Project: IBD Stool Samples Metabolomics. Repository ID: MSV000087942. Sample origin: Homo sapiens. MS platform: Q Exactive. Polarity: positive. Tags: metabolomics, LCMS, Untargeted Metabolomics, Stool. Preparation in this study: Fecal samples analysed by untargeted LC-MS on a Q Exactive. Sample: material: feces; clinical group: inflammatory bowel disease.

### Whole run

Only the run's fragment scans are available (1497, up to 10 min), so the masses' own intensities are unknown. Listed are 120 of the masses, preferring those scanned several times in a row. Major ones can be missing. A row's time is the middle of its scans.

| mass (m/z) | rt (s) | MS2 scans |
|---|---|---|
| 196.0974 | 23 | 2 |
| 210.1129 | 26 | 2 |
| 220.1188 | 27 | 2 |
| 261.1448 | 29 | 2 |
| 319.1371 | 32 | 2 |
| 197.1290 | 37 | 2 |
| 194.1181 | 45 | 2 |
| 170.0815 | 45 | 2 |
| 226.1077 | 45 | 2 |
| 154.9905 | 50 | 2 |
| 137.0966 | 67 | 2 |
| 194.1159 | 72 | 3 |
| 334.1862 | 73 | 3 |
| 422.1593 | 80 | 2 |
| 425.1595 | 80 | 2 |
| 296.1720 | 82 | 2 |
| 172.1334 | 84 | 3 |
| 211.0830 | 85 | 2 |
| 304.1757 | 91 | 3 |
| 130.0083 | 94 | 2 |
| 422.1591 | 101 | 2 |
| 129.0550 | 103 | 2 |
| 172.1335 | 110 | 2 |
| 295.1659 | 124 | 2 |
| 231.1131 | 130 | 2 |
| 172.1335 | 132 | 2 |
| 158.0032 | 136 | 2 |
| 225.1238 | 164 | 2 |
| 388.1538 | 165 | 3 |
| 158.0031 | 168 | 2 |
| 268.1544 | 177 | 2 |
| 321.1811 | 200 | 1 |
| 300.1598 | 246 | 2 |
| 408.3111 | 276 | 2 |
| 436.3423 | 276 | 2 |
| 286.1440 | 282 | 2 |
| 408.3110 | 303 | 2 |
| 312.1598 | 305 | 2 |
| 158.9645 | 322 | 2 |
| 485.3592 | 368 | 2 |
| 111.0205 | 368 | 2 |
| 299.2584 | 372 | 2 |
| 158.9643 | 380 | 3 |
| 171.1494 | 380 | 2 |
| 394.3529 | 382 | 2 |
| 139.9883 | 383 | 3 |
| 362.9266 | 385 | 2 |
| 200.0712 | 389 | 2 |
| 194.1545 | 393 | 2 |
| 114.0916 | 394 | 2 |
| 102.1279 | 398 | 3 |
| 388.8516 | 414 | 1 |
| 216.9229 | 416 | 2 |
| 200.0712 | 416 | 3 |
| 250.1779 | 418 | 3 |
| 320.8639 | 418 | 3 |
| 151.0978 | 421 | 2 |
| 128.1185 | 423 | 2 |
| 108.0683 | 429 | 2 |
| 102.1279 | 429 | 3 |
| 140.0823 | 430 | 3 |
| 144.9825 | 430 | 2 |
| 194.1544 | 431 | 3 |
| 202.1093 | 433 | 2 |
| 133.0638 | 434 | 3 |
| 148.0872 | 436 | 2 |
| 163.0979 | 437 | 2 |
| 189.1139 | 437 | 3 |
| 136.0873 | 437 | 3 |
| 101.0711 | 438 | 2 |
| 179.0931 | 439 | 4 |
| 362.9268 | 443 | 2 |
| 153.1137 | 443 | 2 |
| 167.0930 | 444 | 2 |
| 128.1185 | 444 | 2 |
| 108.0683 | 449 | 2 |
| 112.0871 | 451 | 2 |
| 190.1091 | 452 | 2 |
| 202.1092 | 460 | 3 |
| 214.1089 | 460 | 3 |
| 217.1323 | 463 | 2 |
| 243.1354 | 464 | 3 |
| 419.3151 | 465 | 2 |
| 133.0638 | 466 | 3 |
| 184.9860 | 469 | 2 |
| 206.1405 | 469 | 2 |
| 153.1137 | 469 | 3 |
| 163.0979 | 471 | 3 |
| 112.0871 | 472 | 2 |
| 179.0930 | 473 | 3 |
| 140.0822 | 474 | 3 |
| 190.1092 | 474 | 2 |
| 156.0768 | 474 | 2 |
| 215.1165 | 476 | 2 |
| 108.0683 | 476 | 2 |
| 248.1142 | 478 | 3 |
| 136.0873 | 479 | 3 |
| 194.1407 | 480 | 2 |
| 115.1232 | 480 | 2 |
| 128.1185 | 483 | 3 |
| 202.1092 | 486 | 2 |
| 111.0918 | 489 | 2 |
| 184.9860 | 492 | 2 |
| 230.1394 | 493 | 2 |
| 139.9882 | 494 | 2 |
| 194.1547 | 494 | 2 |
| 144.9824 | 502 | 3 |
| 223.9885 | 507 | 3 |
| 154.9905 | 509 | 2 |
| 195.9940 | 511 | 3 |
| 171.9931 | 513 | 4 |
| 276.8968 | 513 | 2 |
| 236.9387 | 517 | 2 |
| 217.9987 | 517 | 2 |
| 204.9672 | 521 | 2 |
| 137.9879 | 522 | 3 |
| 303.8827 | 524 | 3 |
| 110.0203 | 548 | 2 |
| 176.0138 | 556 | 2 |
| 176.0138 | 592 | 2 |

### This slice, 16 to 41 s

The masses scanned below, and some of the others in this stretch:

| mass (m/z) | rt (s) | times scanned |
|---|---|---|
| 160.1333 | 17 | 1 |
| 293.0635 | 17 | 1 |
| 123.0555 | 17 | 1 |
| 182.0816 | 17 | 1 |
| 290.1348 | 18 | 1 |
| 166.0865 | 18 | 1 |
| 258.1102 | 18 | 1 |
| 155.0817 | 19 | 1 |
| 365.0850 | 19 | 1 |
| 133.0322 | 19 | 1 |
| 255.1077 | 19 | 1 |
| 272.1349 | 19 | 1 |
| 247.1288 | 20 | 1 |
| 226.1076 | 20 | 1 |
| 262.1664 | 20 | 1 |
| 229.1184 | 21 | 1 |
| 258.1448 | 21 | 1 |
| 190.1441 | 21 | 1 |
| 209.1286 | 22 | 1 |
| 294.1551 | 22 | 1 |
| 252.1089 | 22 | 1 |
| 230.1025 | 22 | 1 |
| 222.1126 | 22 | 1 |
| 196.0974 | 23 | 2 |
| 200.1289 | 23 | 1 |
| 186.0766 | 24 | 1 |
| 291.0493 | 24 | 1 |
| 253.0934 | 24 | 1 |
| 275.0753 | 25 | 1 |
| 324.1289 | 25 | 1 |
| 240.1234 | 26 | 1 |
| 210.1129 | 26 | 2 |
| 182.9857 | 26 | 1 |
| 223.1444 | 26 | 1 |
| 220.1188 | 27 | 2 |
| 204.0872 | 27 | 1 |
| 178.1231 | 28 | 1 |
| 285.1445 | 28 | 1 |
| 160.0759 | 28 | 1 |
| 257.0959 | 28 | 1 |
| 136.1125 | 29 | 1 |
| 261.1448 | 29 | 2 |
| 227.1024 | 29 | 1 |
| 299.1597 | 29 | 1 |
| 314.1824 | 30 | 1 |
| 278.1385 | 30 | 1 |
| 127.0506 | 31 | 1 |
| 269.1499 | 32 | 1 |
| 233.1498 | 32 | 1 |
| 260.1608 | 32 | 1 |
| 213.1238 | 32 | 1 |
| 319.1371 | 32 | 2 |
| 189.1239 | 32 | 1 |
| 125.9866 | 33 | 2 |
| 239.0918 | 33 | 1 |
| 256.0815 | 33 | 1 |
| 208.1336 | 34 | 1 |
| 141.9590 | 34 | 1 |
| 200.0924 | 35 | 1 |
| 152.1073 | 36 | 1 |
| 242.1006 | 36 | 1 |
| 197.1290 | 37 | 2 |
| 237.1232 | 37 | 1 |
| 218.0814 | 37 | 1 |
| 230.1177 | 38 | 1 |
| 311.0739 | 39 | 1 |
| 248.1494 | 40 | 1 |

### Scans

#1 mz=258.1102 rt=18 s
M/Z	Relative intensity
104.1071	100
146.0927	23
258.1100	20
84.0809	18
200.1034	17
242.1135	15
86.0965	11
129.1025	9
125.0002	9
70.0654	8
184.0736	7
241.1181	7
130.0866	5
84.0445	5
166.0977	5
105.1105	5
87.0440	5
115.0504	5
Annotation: Tentative composition C8H21NO6P+.
Assigned peaks: m/z 258.1100 C8H21NO6P+ precursor; m/z 184.0736 C5H15NO4P+ (C3H6O2 lost); m/z 130.0866 C6H12NO2+; m/z 125.0002 C2H6O4P+; m/z 104.1071 C5H14NO+; m/z 87.0440 C4H7O2+; m/z 86.0965 C5H12N+; m/z 84.0809 C5H10N+; m/z 84.0445 C4H6NO+; m/z 70.0654 C4H8N+

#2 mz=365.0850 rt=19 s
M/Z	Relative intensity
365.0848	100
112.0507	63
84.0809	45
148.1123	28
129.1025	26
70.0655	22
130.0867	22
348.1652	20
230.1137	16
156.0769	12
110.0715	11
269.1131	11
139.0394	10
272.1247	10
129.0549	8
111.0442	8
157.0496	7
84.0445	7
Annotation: Low-mass fragments fit 156.0769 C6H10N3O2+, 148.1123 C10H14N+, 139.0394 C7H7O3+, 130.0867 C6H12NO2+, 129.1025 C6H13N2O+, 129.0549 C6H9O3+, 112.0507 C4H6N3O+, 111.0442 C6H7O2+, 110.0715 C5H8N3+, 84.0809 C5H10N+, 84.0445 C4H6NO+, 70.0655 C4H8N+. Commonly read as 110.0715 (histidine immonium), 84.0809 (lysine or pipecolate immonium), 70.0655 (proline immonium), though other structures fit. Formula: undetermined. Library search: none.

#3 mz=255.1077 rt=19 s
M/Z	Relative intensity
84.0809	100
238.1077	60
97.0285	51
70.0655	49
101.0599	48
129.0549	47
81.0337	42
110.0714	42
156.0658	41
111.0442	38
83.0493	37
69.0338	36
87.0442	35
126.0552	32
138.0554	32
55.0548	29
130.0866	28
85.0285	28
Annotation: Low-mass fragments fit 156.0658 C7H10NO3+, 138.0554 C7H8NO2+, 130.0866 C6H12NO2+, 126.0552 C6H8NO2+, 110.0714 C5H8N3+, 101.0599 C5H9O2+, 87.0442 C4H7O2+, 84.0809 C5H10N+, 70.0655 C4H8N+, 55.0548 C4H7+. Commonly read as 110.0714 (histidine immonium), 84.0809 (lysine or pipecolate immonium), 70.0655 (proline immonium), though other structures fit. Formula: undetermined. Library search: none.

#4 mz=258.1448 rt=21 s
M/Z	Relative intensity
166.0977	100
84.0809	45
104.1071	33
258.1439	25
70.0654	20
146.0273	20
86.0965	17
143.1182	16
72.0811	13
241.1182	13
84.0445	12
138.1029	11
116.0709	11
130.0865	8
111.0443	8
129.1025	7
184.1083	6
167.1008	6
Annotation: Ion C11H20N3O4+, likely [M+H]+ of C11H19N3O4; structure open.
Assigned peaks: m/z 258.1439 C11H20N3O4+ precursor; m/z 241.1182 C11H17N2O4+ (NH3 lost); m/z 184.1083 C8H14N3O2+ (C3H6O2 lost); m/z 166.0977 C8H12N3O+ (C3H8O3 lost); m/z 143.1182 C7H15N2O+; m/z 138.1029 C7H12N3+; m/z 130.0865 C6H12NO2+; m/z 129.1025 C6H13N2O+; m/z 116.0709 C5H10NO2+; m/z 111.0443 C6H7O2+; m/z 104.1071 C5H14NO+; m/z 86.0965 C5H12N+; m/z 84.0809 C5H10N+; m/z 84.0445 C4H6NO+; m/z 72.0811 C4H10N+; m/z 70.0654 C4H8N+

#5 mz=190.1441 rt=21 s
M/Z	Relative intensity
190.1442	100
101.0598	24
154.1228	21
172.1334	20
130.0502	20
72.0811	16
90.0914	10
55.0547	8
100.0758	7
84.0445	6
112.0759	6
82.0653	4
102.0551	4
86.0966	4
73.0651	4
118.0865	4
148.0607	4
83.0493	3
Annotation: Ion C9H20NO3+, likely [M+H]+ of C9H19NO3; structure open.
Structure candidates for C9H19NO3 [M+H]+, most likely first: CC(O)C(C)NCCCCC(=O)O (in silico): 0.08; 5-(4-hydroxybutylamino)pentanoic acid, O=C(O)CCCCNCCCCO: 0.07; not listed: 0.85
Assigned peaks: m/z 190.1442 C9H20NO3+ precursor; m/z 172.1334 C9H18NO2+ (H2O lost); m/z 154.1228 C9H16NO+ (2 H2O lost); m/z 118.0865 C5H12NO2+ (C4H8O lost); m/z 112.0759 C6H10NO+; m/z 102.0551 C4H8NO2+ (C5H12O lost); m/z 101.0598 C5H9O2+ (C4H11NO lost); m/z 100.0758 C5H10NO+ (C4H10O2 lost); m/z 90.0914 C4H12NO+; m/z 86.0966 C5H12N+; m/z 84.0445 C4H6NO+; m/z 83.0493 C5H7O+; m/z 82.0653 C5H8N+; m/z 73.0651 C4H9O+; m/z 72.0811 C4H10N+; m/z 55.0547 C4H7+

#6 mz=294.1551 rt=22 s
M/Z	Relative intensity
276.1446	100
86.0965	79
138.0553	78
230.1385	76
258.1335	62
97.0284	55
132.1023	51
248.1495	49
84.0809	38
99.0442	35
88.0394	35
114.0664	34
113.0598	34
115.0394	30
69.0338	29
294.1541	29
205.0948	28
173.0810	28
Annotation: Ion C12H24NO7+, likely [M+H]+ of C12H23NO7; structure open.
Assigned peaks: m/z 294.1541 C12H24NO7+ precursor; m/z 276.1446 C12H22NO6+ (H2O lost); m/z 258.1335 C12H20NO5+ (2 H2O lost); m/z 248.1495 C11H22NO5+ (CH2O2 lost); m/z 230.1385 C11H20NO4+ (CH2O2 + H2O lost); m/z 173.0810 C8H13O4+; m/z 138.0553 C7H8NO2+; m/z 132.1023 C6H14NO2+; m/z 115.0394 C5H7O3+; m/z 113.0598 C6H9O2+; m/z 99.0442 C5H7O2+; m/z 97.0284 C5H5O2+; m/z 88.0394 C3H6NO2+; m/z 86.0965 C5H12N+; m/z 84.0809 C5H10N+; m/z 69.0338 C4H5O+

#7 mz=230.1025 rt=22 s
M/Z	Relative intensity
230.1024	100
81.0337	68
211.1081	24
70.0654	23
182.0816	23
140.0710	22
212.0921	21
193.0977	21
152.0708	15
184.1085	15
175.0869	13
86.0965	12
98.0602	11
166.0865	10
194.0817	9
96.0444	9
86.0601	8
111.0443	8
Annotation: Composition C10H16NO5+; not identified further.
Assigned peaks: m/z 230.1024 C10H16NO5+ precursor; m/z 212.0921 C10H14NO4+ (H2O lost); m/z 194.0817 C10H12NO3+ (2 H2O lost); m/z 182.0816 C9H12NO3+ (CH4O2 lost); m/z 166.0865 C9H12NO2+ (CH2O2 + H2O lost); m/z 152.0708 C8H10NO2+ (C2H6O3 lost); m/z 140.0710 C7H10NO2+ (C3H6O3 lost); m/z 111.0443 C6H7O2+; m/z 98.0602 C5H8NO+; m/z 96.0444 C5H6NO+; m/z 86.0965 C5H12N+; m/z 86.0601 C4H8NO+; m/z 81.0337 C5H5O+; m/z 70.0654 C4H8N+

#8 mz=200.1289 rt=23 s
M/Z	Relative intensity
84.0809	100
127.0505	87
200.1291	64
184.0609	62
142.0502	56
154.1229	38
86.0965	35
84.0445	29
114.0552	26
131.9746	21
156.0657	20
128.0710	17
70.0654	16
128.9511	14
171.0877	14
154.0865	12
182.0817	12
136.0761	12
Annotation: Composition C10H18NO3+; not identified further.
Assigned peaks: m/z 200.1291 C10H18NO3+ precursor; m/z 156.0657 C7H10NO3+ (C3H8 lost); m/z 154.1229 C9H16NO+ (CH2O2 lost); m/z 154.0865 C8H12NO2+ (C2H6O lost); m/z 142.0502 C6H8NO3+ (C4H10 lost); m/z 136.0761 C8H10NO+; m/z 128.0710 C6H10NO2+ (C4H8O lost); m/z 114.0552 C5H8NO2+ (C5H10O lost); m/z 86.0965 C5H12N+; m/z 84.0809 C5H10N+; m/z 84.0445 C4H6NO+; m/z 70.0654 C4H8N+

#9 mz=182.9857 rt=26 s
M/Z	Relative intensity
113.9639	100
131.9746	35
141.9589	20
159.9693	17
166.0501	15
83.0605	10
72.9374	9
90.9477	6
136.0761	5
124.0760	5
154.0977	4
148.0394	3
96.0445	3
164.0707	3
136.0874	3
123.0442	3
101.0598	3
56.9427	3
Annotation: Reads as inorganic or metal-containing ion.

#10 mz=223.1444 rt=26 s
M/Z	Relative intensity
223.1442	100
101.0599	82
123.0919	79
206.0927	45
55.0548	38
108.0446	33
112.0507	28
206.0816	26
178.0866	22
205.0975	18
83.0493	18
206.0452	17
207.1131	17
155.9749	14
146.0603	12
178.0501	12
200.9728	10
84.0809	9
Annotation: Composition C12H19N2O2+; not identified further.
Assigned peaks: m/z 223.1442 C12H19N2O2+ precursor; m/z 207.1131 C11H15N2O2+ (CH4 lost); m/z 178.0866 C10H12NO2+ (C2H7N lost); m/z 146.0603 C9H8NO+; m/z 123.0919 C7H11N2+; m/z 108.0446 C6H6NO+; m/z 101.0599 C5H9O2+; m/z 84.0809 C5H10N+; m/z 83.0493 C5H7O+; m/z 55.0548 C4H7+

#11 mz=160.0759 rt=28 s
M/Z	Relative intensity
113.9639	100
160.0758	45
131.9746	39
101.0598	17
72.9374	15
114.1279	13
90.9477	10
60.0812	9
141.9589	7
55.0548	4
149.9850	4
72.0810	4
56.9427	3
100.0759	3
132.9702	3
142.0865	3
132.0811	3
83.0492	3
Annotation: Composition C10H10NO+; not identified further. A better scan would help confirm this. Some main peaks are unassigned, so the spectrum may be mixed.

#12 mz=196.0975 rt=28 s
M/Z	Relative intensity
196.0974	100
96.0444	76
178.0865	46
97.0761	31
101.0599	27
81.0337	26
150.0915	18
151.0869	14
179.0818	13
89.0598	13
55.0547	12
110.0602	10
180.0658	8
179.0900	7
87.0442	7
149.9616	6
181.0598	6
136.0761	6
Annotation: Ion C10H14NO3+, likely [M+H]+ of C10H13NO3; structure open.
Assigned peaks: m/z 196.0974 C10H14NO3+ precursor; m/z 180.0658 C9H10NO3+ (CH4 lost); m/z 178.0865 C10H12NO2+ (H2O lost); m/z 150.0915 C9H12NO+ (CH2O2 lost); m/z 136.0761 C8H10NO+ (C2H4O2 lost); m/z 110.0602 C6H8NO+ (C4H6O2 lost); m/z 101.0599 C5H9O2+ (C5H5NO lost); m/z 96.0444 C5H6NO+; m/z 89.0598 C4H9O2+; m/z 87.0442 C4H7O2+; m/z 81.0337 C5H5O+; m/z 55.0547 C4H7+

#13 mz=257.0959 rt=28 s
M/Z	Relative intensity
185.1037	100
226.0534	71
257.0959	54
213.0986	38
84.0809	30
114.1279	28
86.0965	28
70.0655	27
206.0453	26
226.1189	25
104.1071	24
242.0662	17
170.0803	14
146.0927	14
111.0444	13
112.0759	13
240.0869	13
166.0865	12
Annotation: Neutral losses: CH5N to 226.0534. Low-mass fragments fit 114.1279 C7H16N+, 112.0759 C6H10NO+, 111.0444 C6H7O2+, 104.1071 C5H14NO+, 86.0965 C5H12N+, 84.0809 C5H10N+, 70.0655 C4H8N+. Commonly read as 104.1071 (choline), 86.0965 (leucine or isoleucine immonium), 84.0809 (lysine or pipecolate immonium), though other structures fit. Formula: undetermined. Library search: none.

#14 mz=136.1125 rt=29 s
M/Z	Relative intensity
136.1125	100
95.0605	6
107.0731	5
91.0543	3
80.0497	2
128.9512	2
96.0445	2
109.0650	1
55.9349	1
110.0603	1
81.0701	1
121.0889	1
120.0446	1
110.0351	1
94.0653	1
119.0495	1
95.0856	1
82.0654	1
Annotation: Composition C9H14N+; not identified further.

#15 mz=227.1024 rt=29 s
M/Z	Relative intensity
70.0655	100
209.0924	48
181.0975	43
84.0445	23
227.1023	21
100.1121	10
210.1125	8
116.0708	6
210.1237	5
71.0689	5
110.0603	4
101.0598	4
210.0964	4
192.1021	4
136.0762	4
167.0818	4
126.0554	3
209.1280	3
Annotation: Likely Cyclo(Pro-Glu), O=C(O)CCC1NC(=O)C2CCCN2C1=O or a close isomer (C10H14N2O4, [M+H]+).
Assigned peaks: m/z 227.1023 C10H15N2O4+ precursor; m/z 209.0924 C10H13N2O3+ (H2O lost); m/z 181.0975 C9H13N2O2+ (CH2O2 lost); m/z 116.0708 C5H10NO2+; m/z 110.0603 C6H8NO+; m/z 84.0445 C4H6NO+; m/z 70.0655 C4H8N+

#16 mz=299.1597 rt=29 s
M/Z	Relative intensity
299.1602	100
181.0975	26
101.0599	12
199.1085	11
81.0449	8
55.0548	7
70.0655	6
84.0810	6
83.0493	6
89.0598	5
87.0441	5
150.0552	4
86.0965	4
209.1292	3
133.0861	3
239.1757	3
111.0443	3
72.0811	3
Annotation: Ion C14H23N2O5+; neutral C14H22N2O5, RDBE 5; structure open.
Assigned peaks: m/z 299.1602 C14H23N2O5+ precursor; m/z 209.1292 C11H17N2O2+ (C3H6O3 lost); m/z 199.1085 C9H15N2O3+; m/z 181.0975 C9H13N2O2+; m/z 150.0552 C8H8NO2+; m/z 133.0861 C6H13O3+; m/z 111.0443 C6H7O2+; m/z 101.0599 C5H9O2+; m/z 89.0598 C4H9O2+; m/z 87.0441 C4H7O2+; m/z 86.0965 C5H12N+; m/z 84.0810 C5H10N+; m/z 83.0493 C5H7O+; m/z 81.0449 C4H5N2+; m/z 72.0811 C4H10N+; m/z 70.0655 C4H8N+; m/z 55.0548 C4H7+

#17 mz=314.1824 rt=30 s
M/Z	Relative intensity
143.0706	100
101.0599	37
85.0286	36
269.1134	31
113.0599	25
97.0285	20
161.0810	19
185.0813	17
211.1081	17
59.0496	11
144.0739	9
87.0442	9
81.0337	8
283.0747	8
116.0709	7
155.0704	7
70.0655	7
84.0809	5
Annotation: Ion C12H28NO8+, likely [M+NH4]+ of C12H24O8; structure open.
Assigned peaks: m/z 185.0813 C9H13O4+; m/z 161.0810 C7H13O4+; m/z 155.0704 C8H11O3+; m/z 143.0706 C7H11O3+; m/z 113.0599 C6H9O2+; m/z 101.0599 C5H9O2+; m/z 97.0285 C5H5O2+; m/z 87.0442 C4H7O2+; m/z 85.0286 C4H5O2+; m/z 81.0337 C5H5O+; m/z 59.0496 C3H7O+

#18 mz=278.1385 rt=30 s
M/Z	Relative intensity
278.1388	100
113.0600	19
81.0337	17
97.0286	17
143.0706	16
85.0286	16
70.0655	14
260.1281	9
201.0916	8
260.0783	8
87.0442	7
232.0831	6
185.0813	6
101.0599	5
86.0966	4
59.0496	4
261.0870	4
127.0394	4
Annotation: Ion C15H20NO4+, likely [M+H]+ of C15H19NO4; structure open.
Assigned peaks: m/z 278.1388 C15H20NO4+ precursor; m/z 260.1281 C15H18NO3+ (H2O lost); m/z 201.0916 C13H13O2+ (C2H7NO2 lost); m/z 185.0813 C9H13O4+ (C6H7N lost); m/z 143.0706 C7H11O3+; m/z 127.0394 C6H7O3+; m/z 113.0600 C6H9O2+; m/z 101.0599 C5H9O2+; m/z 97.0286 C5H5O2+; m/z 87.0442 C4H7O2+; m/z 86.0966 C5H12N+; m/z 85.0286 C4H5O2+; m/z 81.0337 C5H5O+; m/z 70.0655 C4H8N+; m/z 59.0496 C3H7O+

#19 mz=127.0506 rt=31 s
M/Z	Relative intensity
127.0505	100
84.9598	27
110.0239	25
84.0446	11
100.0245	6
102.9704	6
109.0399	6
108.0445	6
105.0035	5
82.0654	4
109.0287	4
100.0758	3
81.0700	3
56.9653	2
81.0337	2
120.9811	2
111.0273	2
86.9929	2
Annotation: Likely Thymine, Cc1cnc(O)nc1O (C5H6N2O2, [M+H]+).

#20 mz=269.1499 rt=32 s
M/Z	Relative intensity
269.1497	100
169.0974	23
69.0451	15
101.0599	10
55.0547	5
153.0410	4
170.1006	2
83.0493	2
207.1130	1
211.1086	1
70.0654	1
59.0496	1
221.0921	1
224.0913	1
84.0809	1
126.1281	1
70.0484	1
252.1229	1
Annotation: Tentative composition C13H21N2O4+.
Structure candidates for C13H21N2O4 [M]+, most likely first: O=C(O)CCCCn1cc[n+](CCCCC(=O)O)c1 (in silico): 0.17; not listed: 0.83
Assigned peaks: m/z 269.1497 C13H21N2O4+ precursor; m/z 211.1086 C10H15N2O3+ (C3H6O lost); m/z 207.1130 C11H15N2O2+ (C2H6O2 lost); m/z 169.0974 C8H13N2O2+; m/z 101.0599 C5H9O2+; m/z 83.0493 C5H7O+; m/z 69.0451 C3H5N2+; m/z 55.0547 C4H7+

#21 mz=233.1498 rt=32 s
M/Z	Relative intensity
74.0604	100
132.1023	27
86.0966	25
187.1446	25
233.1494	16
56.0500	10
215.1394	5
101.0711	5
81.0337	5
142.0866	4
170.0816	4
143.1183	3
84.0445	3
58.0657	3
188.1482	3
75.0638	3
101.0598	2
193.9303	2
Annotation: Ion C10H21N2O4+, likely [M+H]+ of C10H20N2O4; structure open.
Assigned peaks: m/z 233.1494 C10H21N2O4+ precursor; m/z 215.1394 C10H19N2O3+ (H2O lost); m/z 187.1446 C9H19N2O2+ (CH2O2 lost); m/z 142.0866 C7H12NO2+ (C3H9NO2 lost); m/z 132.1023 C6H14NO2+; m/z 101.0711 C4H9N2O+; m/z 86.0966 C5H12N+; m/z 81.0337 C5H5O+; m/z 74.0604 C3H8NO+; m/z 56.0500 C3H6N+

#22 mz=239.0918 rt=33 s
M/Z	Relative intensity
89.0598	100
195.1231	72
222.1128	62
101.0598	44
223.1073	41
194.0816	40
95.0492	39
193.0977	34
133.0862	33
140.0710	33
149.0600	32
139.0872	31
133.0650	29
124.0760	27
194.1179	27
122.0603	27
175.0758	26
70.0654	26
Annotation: Neutral losses: CH2O2 + H2O to 175.0758. Low-mass fragments fit 133.0862 C6H13O3+, 122.0603 C7H8NO+, 101.0598 C5H9O2+, 95.0492 C6H7O+, 89.0598 C4H9O2+, 70.0654 C4H8N+. Commonly read as 133.0862 (polyethylene glycol unit), 89.0598 (polyethylene glycol unit), 70.0654 (proline immonium), though other structures fit. Formula: undetermined. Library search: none.

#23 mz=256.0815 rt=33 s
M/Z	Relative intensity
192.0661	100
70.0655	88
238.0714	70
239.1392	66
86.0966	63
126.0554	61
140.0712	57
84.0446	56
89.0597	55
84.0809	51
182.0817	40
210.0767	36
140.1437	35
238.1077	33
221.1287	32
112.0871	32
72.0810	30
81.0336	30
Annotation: Ion C11H14NO6+, likely [M+H]+ of C11H13NO6; structure open.
Structure candidates for C11H13NO6 [M+H]+, most likely first: 2-(3,4-dimethyl-2,5-dioxopyrrol-1-yl)pentanedioic acid, CC1=C(C)C(=O)N(C(CCC(=O)O)C(=O)O)C1=O: 0.11; not listed: 0.89
Assigned peaks: m/z 238.0714 C11H12NO5+ (H2O lost); m/z 210.0767 C10H12NO4+ (CH2O2 lost); m/z 192.0661 C10H10NO3+ (CH2O2 + H2O lost); m/z 182.0817 C9H12NO3+ (C2H2O3 lost); m/z 140.0712 C7H10NO2+; m/z 126.0554 C6H8NO2+; m/z 89.0597 C4H9O2+; m/z 84.0809 C5H10N+; m/z 84.0446 C4H6NO+; m/z 81.0336 C5H5O+; m/z 72.0810 C4H10N+; m/z 70.0655 C4H8N+

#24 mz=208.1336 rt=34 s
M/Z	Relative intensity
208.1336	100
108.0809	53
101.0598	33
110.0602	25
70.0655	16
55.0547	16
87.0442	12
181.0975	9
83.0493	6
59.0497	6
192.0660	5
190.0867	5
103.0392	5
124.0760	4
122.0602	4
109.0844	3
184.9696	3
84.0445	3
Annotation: Composition C12H18NO2+; not identified further.
Assigned peaks: m/z 208.1336 C12H18NO2+ precursor; m/z 124.0760 C7H10NO+ (C5H8O lost); m/z 122.0602 C7H8NO+ (C5H10O lost); m/z 110.0602 C6H8NO+ (C6H10O lost); m/z 108.0809 C7H10N+; m/z 101.0598 C5H9O2+; m/z 87.0442 C4H7O2+; m/z 84.0445 C4H6NO+; m/z 83.0493 C5H7O+; m/z 70.0655 C4H8N+; m/z 59.0497 C3H7O+; m/z 55.0547 C4H7+

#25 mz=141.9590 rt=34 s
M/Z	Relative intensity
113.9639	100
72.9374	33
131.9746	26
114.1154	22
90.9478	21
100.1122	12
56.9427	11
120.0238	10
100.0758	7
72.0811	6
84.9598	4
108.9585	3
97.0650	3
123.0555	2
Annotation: Reads as inorganic or metal-containing ion.

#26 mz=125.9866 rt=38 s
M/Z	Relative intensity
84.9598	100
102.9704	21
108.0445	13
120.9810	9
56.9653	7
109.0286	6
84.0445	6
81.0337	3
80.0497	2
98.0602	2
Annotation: Probably not a sample metabolite as such: calcium adduct ion, CaC3H4NO2+.

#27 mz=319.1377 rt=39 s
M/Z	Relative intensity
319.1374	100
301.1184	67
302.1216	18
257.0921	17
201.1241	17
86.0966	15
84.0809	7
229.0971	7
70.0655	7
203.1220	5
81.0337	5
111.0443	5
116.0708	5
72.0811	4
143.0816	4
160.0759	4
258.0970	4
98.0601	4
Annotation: Appears at about the same time as scan 17, and the two masses fit one molecule, C12H24O8, as [M+NH4]+ there and [M+Na]+ here. From this scan alone: Low-mass fragments fit 143.0816 C6H11N2O2+, 116.0708 C5H10NO2+, 111.0443 C6H7O2+, 98.0601 C5H8NO+, 86.0966 C5H12N+, 84.0809 C5H10N+, 81.0337 C5H5O+, 72.0811 C4H10N+, 70.0655 C4H8N+. Commonly read as 86.0966 (leucine or isoleucine immonium), though other structures fit. Formula: undetermined. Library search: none.

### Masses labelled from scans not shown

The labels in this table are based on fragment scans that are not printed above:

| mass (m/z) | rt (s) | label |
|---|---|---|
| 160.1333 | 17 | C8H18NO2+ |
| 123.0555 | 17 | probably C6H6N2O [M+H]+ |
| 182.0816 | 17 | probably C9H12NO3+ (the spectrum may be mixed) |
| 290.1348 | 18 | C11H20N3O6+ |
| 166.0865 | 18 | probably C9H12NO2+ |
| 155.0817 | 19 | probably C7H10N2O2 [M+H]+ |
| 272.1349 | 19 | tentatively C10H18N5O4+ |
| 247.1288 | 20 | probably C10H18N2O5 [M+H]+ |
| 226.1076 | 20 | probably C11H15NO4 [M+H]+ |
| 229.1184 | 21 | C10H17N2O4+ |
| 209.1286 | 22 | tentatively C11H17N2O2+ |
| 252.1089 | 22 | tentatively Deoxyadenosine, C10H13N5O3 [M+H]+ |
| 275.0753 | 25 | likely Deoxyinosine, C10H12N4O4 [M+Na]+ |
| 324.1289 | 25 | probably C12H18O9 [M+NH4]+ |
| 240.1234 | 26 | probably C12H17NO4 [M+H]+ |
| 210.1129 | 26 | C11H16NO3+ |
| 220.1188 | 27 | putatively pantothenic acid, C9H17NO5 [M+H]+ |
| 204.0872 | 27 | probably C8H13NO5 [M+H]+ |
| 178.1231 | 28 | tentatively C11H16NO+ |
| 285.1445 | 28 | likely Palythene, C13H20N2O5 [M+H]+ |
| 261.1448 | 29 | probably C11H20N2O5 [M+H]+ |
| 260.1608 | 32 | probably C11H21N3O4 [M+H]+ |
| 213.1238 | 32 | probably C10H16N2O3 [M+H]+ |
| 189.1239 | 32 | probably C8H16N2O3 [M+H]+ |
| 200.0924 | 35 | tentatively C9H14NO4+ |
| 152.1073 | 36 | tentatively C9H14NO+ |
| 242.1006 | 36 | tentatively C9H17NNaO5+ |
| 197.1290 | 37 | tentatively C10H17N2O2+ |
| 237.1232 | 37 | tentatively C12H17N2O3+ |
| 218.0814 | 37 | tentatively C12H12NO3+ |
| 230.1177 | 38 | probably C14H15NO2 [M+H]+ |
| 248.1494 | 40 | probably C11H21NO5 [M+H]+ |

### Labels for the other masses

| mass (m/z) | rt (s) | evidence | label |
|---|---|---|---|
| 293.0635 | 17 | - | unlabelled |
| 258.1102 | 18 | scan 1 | tentatively C8H21NO6P+ |
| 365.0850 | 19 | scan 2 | unlabelled |
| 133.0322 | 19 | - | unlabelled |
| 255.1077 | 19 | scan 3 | unlabelled |
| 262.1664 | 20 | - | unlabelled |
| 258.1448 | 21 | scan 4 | probably C11H19N3O4 [M+H]+ |
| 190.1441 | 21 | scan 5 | probably C9H19NO3 [M+H]+ |
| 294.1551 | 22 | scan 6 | probably C12H23NO7 [M+H]+ |
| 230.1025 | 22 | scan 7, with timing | probably [M+H-NH3]+ of the molecule that gives 247.1288 (C10H18N2O5) |
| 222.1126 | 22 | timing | probably [M+H-H2O]+ of the molecule that gives 240.1234 (C12H17NO4) |
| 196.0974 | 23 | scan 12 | probably C10H13NO3 [M+H]+ |
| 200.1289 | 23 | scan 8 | C10H18NO3+ |
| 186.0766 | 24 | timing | probably [M+H-H2O]+ of the molecule that gives 204.0872 (C8H13NO5) |
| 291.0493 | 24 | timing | probably [M+K]+ of the molecule that gives 275.0753 (likely Deoxyinosine) |
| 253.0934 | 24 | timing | probably [M+H]+ of the molecule that gives 275.0753 (likely Deoxyinosine) |
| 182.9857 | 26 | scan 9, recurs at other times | probably an inorganic or metal-containing ion (perhaps background, or a peak's tail) |
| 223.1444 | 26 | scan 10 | C12H19N2O2+ |
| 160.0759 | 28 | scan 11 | probably C10H10NO+ (the spectrum may be mixed) |
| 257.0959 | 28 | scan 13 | unlabelled |
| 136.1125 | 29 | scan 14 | probably C9H14N+ |
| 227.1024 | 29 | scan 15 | likely Cyclo(Pro-Glu) or an isomer, C10H14N2O4 [M+H]+ |
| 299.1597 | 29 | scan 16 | C14H23N2O5+ |
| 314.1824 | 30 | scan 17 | probably C12H24O8 [M+NH4]+ |
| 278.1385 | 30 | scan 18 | probably C15H19NO4 [M+H]+ |
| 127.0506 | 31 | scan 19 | likely Thymine, C5H6N2O2 [M+H]+ |
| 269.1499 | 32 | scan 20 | tentatively C13H21N2O4+ |
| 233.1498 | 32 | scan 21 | probably C10H20N2O4 [M+H]+ |
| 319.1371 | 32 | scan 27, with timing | probably [M+Na]+ of the molecule that gives 314.1824 (C12H24O8) |
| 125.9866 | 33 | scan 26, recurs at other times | probably a calcium adduct ion (perhaps background, or a peak's tail) |
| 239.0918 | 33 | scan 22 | unlabelled |
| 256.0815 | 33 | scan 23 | probably C11H13NO6 [M+H]+ |
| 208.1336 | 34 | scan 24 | C12H18NO2+ |
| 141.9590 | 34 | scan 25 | probably an inorganic or metal-containing ion |
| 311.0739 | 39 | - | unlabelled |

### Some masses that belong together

- At 20 s, 2 masses probably come from one molecule, C10H18N2O5: 247.1288 [M+H]+ and 230.1025 [M+H-NH3]+.
- At 25 s, 3 masses probably come from one molecule, likely Deoxyinosine (C10H12N4O4): 275.0753 [M+Na]+, 253.0934 [M+H]+ and 291.0493 [M+K]+.
- At 26 s, 2 masses probably come from one molecule, C12H17NO4: 240.1234 [M+H]+ and 222.1126 [M+H-H2O]+.
- At 27 s, 2 masses probably come from one molecule, C8H13NO5: 204.0872 [M+H]+ and 186.0766 [M+H-H2O]+.
- At 30 s, 2 masses probably come from one molecule, C12H24O8: 314.1824 [M+NH4]+ and 319.1371 [M+Na]+.